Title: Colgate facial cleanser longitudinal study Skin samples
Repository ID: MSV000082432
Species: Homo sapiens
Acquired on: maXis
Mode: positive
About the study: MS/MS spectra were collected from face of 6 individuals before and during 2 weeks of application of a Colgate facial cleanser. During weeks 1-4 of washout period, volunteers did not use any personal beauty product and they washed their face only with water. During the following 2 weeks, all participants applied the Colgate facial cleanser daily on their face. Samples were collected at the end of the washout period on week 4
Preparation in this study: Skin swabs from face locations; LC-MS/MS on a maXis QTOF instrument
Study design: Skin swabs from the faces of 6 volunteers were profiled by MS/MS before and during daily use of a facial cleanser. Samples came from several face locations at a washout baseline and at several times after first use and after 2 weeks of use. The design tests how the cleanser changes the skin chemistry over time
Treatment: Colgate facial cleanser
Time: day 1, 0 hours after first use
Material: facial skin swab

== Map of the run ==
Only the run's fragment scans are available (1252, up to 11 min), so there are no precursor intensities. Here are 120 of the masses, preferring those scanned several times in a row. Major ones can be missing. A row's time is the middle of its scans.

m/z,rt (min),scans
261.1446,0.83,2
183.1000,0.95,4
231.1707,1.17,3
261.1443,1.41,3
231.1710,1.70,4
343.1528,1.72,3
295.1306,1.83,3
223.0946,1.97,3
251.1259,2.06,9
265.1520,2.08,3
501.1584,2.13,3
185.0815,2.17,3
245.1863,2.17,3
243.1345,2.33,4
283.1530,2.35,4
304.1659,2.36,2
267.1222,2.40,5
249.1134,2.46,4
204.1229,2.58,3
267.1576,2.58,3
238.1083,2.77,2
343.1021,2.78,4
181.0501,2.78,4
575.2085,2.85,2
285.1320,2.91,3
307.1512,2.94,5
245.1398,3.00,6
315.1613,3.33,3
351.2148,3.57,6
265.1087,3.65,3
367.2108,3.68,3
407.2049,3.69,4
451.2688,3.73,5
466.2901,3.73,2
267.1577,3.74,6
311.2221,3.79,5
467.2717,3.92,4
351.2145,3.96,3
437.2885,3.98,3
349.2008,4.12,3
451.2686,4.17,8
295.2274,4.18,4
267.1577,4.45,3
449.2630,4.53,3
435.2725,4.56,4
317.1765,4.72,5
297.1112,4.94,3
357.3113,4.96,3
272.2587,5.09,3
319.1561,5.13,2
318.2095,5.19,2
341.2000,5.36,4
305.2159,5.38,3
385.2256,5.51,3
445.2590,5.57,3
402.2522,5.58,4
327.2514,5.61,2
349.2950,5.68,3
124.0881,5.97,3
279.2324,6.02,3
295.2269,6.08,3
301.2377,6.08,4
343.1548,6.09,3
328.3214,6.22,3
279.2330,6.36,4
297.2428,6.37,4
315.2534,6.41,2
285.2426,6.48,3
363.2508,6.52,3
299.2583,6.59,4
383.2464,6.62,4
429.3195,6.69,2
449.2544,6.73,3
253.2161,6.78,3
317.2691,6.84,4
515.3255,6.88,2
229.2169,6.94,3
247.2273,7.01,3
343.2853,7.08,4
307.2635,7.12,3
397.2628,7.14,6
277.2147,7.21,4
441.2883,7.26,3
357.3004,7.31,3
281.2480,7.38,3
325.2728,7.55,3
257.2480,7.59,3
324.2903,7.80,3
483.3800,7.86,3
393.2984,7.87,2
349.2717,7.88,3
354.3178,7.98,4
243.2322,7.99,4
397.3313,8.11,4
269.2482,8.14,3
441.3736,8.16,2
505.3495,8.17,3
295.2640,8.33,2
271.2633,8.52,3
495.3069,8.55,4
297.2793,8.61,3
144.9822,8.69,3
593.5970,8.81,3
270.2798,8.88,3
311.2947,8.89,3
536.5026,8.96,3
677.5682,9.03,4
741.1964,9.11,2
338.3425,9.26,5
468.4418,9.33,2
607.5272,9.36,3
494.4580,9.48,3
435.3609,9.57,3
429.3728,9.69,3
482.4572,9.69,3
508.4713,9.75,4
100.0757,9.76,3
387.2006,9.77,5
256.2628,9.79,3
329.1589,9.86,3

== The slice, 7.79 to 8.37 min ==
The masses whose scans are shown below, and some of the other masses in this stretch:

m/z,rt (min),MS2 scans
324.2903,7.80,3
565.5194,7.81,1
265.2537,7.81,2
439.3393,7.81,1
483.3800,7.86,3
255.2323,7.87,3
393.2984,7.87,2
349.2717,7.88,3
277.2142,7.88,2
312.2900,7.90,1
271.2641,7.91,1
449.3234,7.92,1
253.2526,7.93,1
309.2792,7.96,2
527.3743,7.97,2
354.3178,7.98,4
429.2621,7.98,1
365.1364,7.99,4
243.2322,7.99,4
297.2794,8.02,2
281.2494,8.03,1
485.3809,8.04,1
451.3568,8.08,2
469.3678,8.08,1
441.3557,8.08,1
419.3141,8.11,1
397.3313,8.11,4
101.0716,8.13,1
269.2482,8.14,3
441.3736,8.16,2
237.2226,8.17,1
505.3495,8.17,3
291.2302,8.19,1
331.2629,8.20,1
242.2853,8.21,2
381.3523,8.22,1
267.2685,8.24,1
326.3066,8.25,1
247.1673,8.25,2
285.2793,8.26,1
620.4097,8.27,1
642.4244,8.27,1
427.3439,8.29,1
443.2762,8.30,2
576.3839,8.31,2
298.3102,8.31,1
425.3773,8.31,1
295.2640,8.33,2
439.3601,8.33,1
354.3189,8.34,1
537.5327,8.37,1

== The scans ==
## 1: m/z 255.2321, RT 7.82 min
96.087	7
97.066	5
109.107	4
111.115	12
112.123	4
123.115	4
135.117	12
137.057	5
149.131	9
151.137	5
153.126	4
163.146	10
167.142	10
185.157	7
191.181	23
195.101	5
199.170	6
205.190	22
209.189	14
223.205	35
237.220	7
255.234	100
Neutral losses: CH4O to 223.205, C2H6O to 209.189, C4H8 to 199.170. Fragments with one fitting formula: 97.066 C6H9O+. Formula: undetermined. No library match.

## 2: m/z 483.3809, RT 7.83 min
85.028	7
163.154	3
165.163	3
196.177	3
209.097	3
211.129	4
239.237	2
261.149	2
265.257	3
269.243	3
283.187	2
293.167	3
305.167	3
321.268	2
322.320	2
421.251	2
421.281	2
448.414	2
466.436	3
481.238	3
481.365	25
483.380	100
Ion formula probably C30H52NaO3+. A better scan would help confirm this.

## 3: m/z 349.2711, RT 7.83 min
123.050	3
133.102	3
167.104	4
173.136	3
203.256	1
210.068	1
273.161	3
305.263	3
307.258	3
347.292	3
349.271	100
Ion formula probably C22H37O3+. A better scan would help confirm this.

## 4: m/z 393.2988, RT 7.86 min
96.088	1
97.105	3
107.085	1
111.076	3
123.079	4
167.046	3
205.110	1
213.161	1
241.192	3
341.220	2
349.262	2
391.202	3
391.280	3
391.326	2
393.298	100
Ion formula probably C24H41O4+.

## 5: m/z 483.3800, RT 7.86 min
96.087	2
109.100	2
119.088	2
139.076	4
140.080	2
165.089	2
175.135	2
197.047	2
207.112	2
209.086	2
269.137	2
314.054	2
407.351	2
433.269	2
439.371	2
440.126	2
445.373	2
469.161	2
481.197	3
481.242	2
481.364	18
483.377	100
Ion formula probably C30H52NaO3+.

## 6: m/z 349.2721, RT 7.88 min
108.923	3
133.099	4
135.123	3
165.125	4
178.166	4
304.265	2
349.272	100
Composition C20H38NaO3+; not identified further. This ion alone may not settle the call.

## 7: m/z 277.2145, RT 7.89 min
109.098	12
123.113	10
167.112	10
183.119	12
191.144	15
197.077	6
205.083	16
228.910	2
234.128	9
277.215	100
Ion formula probably C16H30NaO2+. This ion alone may not settle the call.

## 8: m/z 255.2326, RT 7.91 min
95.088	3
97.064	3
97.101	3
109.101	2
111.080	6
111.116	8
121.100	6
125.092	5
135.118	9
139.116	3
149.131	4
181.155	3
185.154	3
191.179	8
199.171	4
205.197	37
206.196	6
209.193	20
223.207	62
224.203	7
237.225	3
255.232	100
Composition C16H31O2+; not identified further. A better scan would help confirm this.
Annotated peaks:
- 255.232 C16H31O2+ (precursor)
- 223.207 C15H27O+ loss of CH4O
- 191.179 C14H23+
- 185.154 C11H21O2+ loss of C5H10
- 135.118 C10H15+
- 121.100 C9H13+
- 111.116 C8H15+
- 111.080 C7H11O+
- 97.101 C7H13+
- 97.064 C6H9O+

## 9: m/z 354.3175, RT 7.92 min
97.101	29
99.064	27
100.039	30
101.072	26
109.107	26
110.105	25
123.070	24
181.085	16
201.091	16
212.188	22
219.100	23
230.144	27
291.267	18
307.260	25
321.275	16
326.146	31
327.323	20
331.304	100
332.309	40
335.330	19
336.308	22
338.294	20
Neutral losses: H2O to 336.308. Fragments with one fitting formula: 101.072 C4H9N2O+, 97.101 C7H13+. Formula: undetermined. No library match.

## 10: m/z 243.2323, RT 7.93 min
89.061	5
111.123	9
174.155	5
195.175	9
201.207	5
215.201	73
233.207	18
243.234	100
Neutral losses: C2H4 to 215.201. Candidate ion formulas, none certain: C15H31O2+, score 0.54. The first would be C15H30O2 as [M+H]+. Assuming C15H31O2+: peaks explained: 215.201 C13H27O2+, 195.175 C13H23O+. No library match.

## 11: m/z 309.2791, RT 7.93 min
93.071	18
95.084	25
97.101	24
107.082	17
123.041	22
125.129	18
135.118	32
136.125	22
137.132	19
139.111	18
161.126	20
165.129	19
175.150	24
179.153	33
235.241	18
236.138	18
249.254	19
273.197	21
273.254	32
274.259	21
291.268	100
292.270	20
Composition C20H37O2+; not identified further. Some main peaks are unassigned, so the spectrum may be mixed.

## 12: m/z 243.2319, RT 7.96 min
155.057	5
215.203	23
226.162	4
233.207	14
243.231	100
C15H31O2+; most likely C15H30O2 as [M+H]+. No structure assigned.

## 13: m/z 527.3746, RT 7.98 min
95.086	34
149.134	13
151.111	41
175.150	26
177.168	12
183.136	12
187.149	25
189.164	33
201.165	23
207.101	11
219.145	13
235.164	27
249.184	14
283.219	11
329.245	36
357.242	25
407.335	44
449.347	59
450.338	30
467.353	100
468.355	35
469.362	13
Composition C33H51O5+; not identified further. A better scan would help confirm this.

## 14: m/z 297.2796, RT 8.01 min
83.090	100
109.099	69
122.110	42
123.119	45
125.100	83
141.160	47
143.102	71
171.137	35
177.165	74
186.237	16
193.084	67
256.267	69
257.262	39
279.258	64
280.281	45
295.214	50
Composition C19H37O2+; not identified further. A better scan would help confirm this. Some main peaks are unassigned, so the spectrum may be mixed.

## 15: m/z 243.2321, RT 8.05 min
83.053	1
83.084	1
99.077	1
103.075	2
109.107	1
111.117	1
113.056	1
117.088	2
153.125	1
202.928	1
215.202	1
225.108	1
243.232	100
C15H31O2+; most likely C15H30O2 as [M+H]+. No structure assigned.

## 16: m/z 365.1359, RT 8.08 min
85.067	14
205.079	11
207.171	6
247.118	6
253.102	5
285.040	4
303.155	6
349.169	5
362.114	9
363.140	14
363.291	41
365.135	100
Ion formula probably C20H22NaO5+. A better scan would help confirm this.

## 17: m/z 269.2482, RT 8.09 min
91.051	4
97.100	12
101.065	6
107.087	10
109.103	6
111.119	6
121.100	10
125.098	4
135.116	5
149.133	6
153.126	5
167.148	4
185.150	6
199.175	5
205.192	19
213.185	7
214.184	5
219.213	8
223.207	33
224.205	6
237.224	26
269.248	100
Ion formula probably C17H33O2+. A better scan would help confirm this.

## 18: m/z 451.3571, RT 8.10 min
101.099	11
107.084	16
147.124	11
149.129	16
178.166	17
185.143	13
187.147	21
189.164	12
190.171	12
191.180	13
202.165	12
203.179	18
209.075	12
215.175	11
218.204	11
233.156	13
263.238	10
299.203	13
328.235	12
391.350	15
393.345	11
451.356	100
Ion formula probably C31H47O2+.

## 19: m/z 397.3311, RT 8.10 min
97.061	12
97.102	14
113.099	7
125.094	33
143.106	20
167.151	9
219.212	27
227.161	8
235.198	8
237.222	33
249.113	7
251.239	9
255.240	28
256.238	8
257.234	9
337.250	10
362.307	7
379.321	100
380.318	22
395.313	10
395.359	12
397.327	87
Neutral losses: H2O to 379.321. Fragments with one fitting formula: 97.102 C7H13+. Formula: undetermined. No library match.

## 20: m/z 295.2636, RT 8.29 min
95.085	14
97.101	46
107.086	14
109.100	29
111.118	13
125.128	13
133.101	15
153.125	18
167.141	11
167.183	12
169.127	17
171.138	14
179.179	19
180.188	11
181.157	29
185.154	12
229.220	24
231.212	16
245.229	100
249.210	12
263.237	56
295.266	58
Neutral losses: CH4O to 263.237. Fragments with one fitting formula: 111.118 C8H15+, 107.086 C8H11+, 97.101 C7H13+. Formula: undetermined. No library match.

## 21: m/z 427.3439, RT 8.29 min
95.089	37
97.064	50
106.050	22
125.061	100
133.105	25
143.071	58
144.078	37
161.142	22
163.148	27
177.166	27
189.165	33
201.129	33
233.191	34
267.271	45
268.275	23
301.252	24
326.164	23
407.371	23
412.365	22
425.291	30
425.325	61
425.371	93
Ion formula probably C25H47O5+. A better scan would help confirm this.

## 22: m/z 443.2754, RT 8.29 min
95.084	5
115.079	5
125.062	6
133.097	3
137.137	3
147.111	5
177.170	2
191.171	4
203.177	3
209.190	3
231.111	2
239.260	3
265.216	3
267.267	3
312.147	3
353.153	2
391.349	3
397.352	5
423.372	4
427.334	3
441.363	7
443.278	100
Ion formula probably C25H40NaO5+. This ion alone may not settle the call.

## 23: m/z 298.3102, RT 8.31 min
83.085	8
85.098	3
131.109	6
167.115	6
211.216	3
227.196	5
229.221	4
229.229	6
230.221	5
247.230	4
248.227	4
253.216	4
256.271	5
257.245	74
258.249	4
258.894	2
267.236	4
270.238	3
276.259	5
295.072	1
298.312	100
Ion formula probably C19H40NO+.

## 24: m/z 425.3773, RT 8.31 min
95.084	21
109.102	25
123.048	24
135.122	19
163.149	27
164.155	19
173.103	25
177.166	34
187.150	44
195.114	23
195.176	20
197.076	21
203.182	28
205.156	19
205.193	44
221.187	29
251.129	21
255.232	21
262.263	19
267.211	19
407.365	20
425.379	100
Ion formula probably C30H49O+. Some main peaks are unassigned, so the spectrum may be mixed.

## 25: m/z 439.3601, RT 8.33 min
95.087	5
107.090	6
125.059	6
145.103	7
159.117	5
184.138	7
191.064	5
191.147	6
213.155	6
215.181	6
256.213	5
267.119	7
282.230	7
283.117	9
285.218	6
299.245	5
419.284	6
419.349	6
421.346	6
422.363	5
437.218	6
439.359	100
Ion formula probably C30H47O2+. A better scan would help confirm this.

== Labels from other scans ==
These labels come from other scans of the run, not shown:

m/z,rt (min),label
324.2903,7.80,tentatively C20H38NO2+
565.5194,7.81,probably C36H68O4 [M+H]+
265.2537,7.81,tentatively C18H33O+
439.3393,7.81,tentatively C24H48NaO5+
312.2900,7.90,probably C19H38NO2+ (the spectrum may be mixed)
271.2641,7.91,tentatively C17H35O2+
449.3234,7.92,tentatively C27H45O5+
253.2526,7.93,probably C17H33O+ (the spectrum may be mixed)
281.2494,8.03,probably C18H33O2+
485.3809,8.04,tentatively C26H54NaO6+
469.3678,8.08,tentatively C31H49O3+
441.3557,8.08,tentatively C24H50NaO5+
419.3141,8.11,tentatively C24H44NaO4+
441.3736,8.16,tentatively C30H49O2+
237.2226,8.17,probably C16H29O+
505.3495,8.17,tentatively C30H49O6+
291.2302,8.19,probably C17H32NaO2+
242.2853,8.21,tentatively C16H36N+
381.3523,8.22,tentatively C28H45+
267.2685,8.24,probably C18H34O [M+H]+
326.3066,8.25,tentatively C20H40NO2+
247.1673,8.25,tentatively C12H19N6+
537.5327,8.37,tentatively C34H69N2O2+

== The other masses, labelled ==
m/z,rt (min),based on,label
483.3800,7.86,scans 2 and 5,tentatively C30H52NaO3+
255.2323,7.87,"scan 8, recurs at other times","probably C16H31O2+ (perhaps background, or a peak's tail)"
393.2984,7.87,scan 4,tentatively C24H41O4+
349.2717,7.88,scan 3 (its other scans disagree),tentatively C22H37O3+
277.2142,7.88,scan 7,tentatively C16H30NaO2+
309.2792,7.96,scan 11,probably C20H37O2+ (the spectrum may be mixed)
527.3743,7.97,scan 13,probably C33H51O5+
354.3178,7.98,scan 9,unlabelled
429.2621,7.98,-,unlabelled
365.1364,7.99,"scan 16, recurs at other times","tentatively C20H22NaO5+ (perhaps background, or a peak's tail)"
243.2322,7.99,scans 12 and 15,probably C15H30O2 [M+H]+
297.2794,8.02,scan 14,probably C19H37O2+ (the spectrum may be mixed)
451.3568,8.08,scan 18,tentatively C31H47O2+
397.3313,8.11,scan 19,unlabelled
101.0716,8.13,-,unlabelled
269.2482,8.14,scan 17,tentatively C17H33O2+
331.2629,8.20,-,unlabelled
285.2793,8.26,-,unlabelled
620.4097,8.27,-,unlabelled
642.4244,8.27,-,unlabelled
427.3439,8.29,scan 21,tentatively C25H47O5+
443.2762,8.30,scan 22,tentatively C25H40NaO5+
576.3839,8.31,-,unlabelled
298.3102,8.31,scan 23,tentatively C19H40NO+
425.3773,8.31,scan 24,tentatively C30H49O+ (the spectrum may be mixed)
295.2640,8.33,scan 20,unlabelled
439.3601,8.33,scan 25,tentatively C30H47O2+
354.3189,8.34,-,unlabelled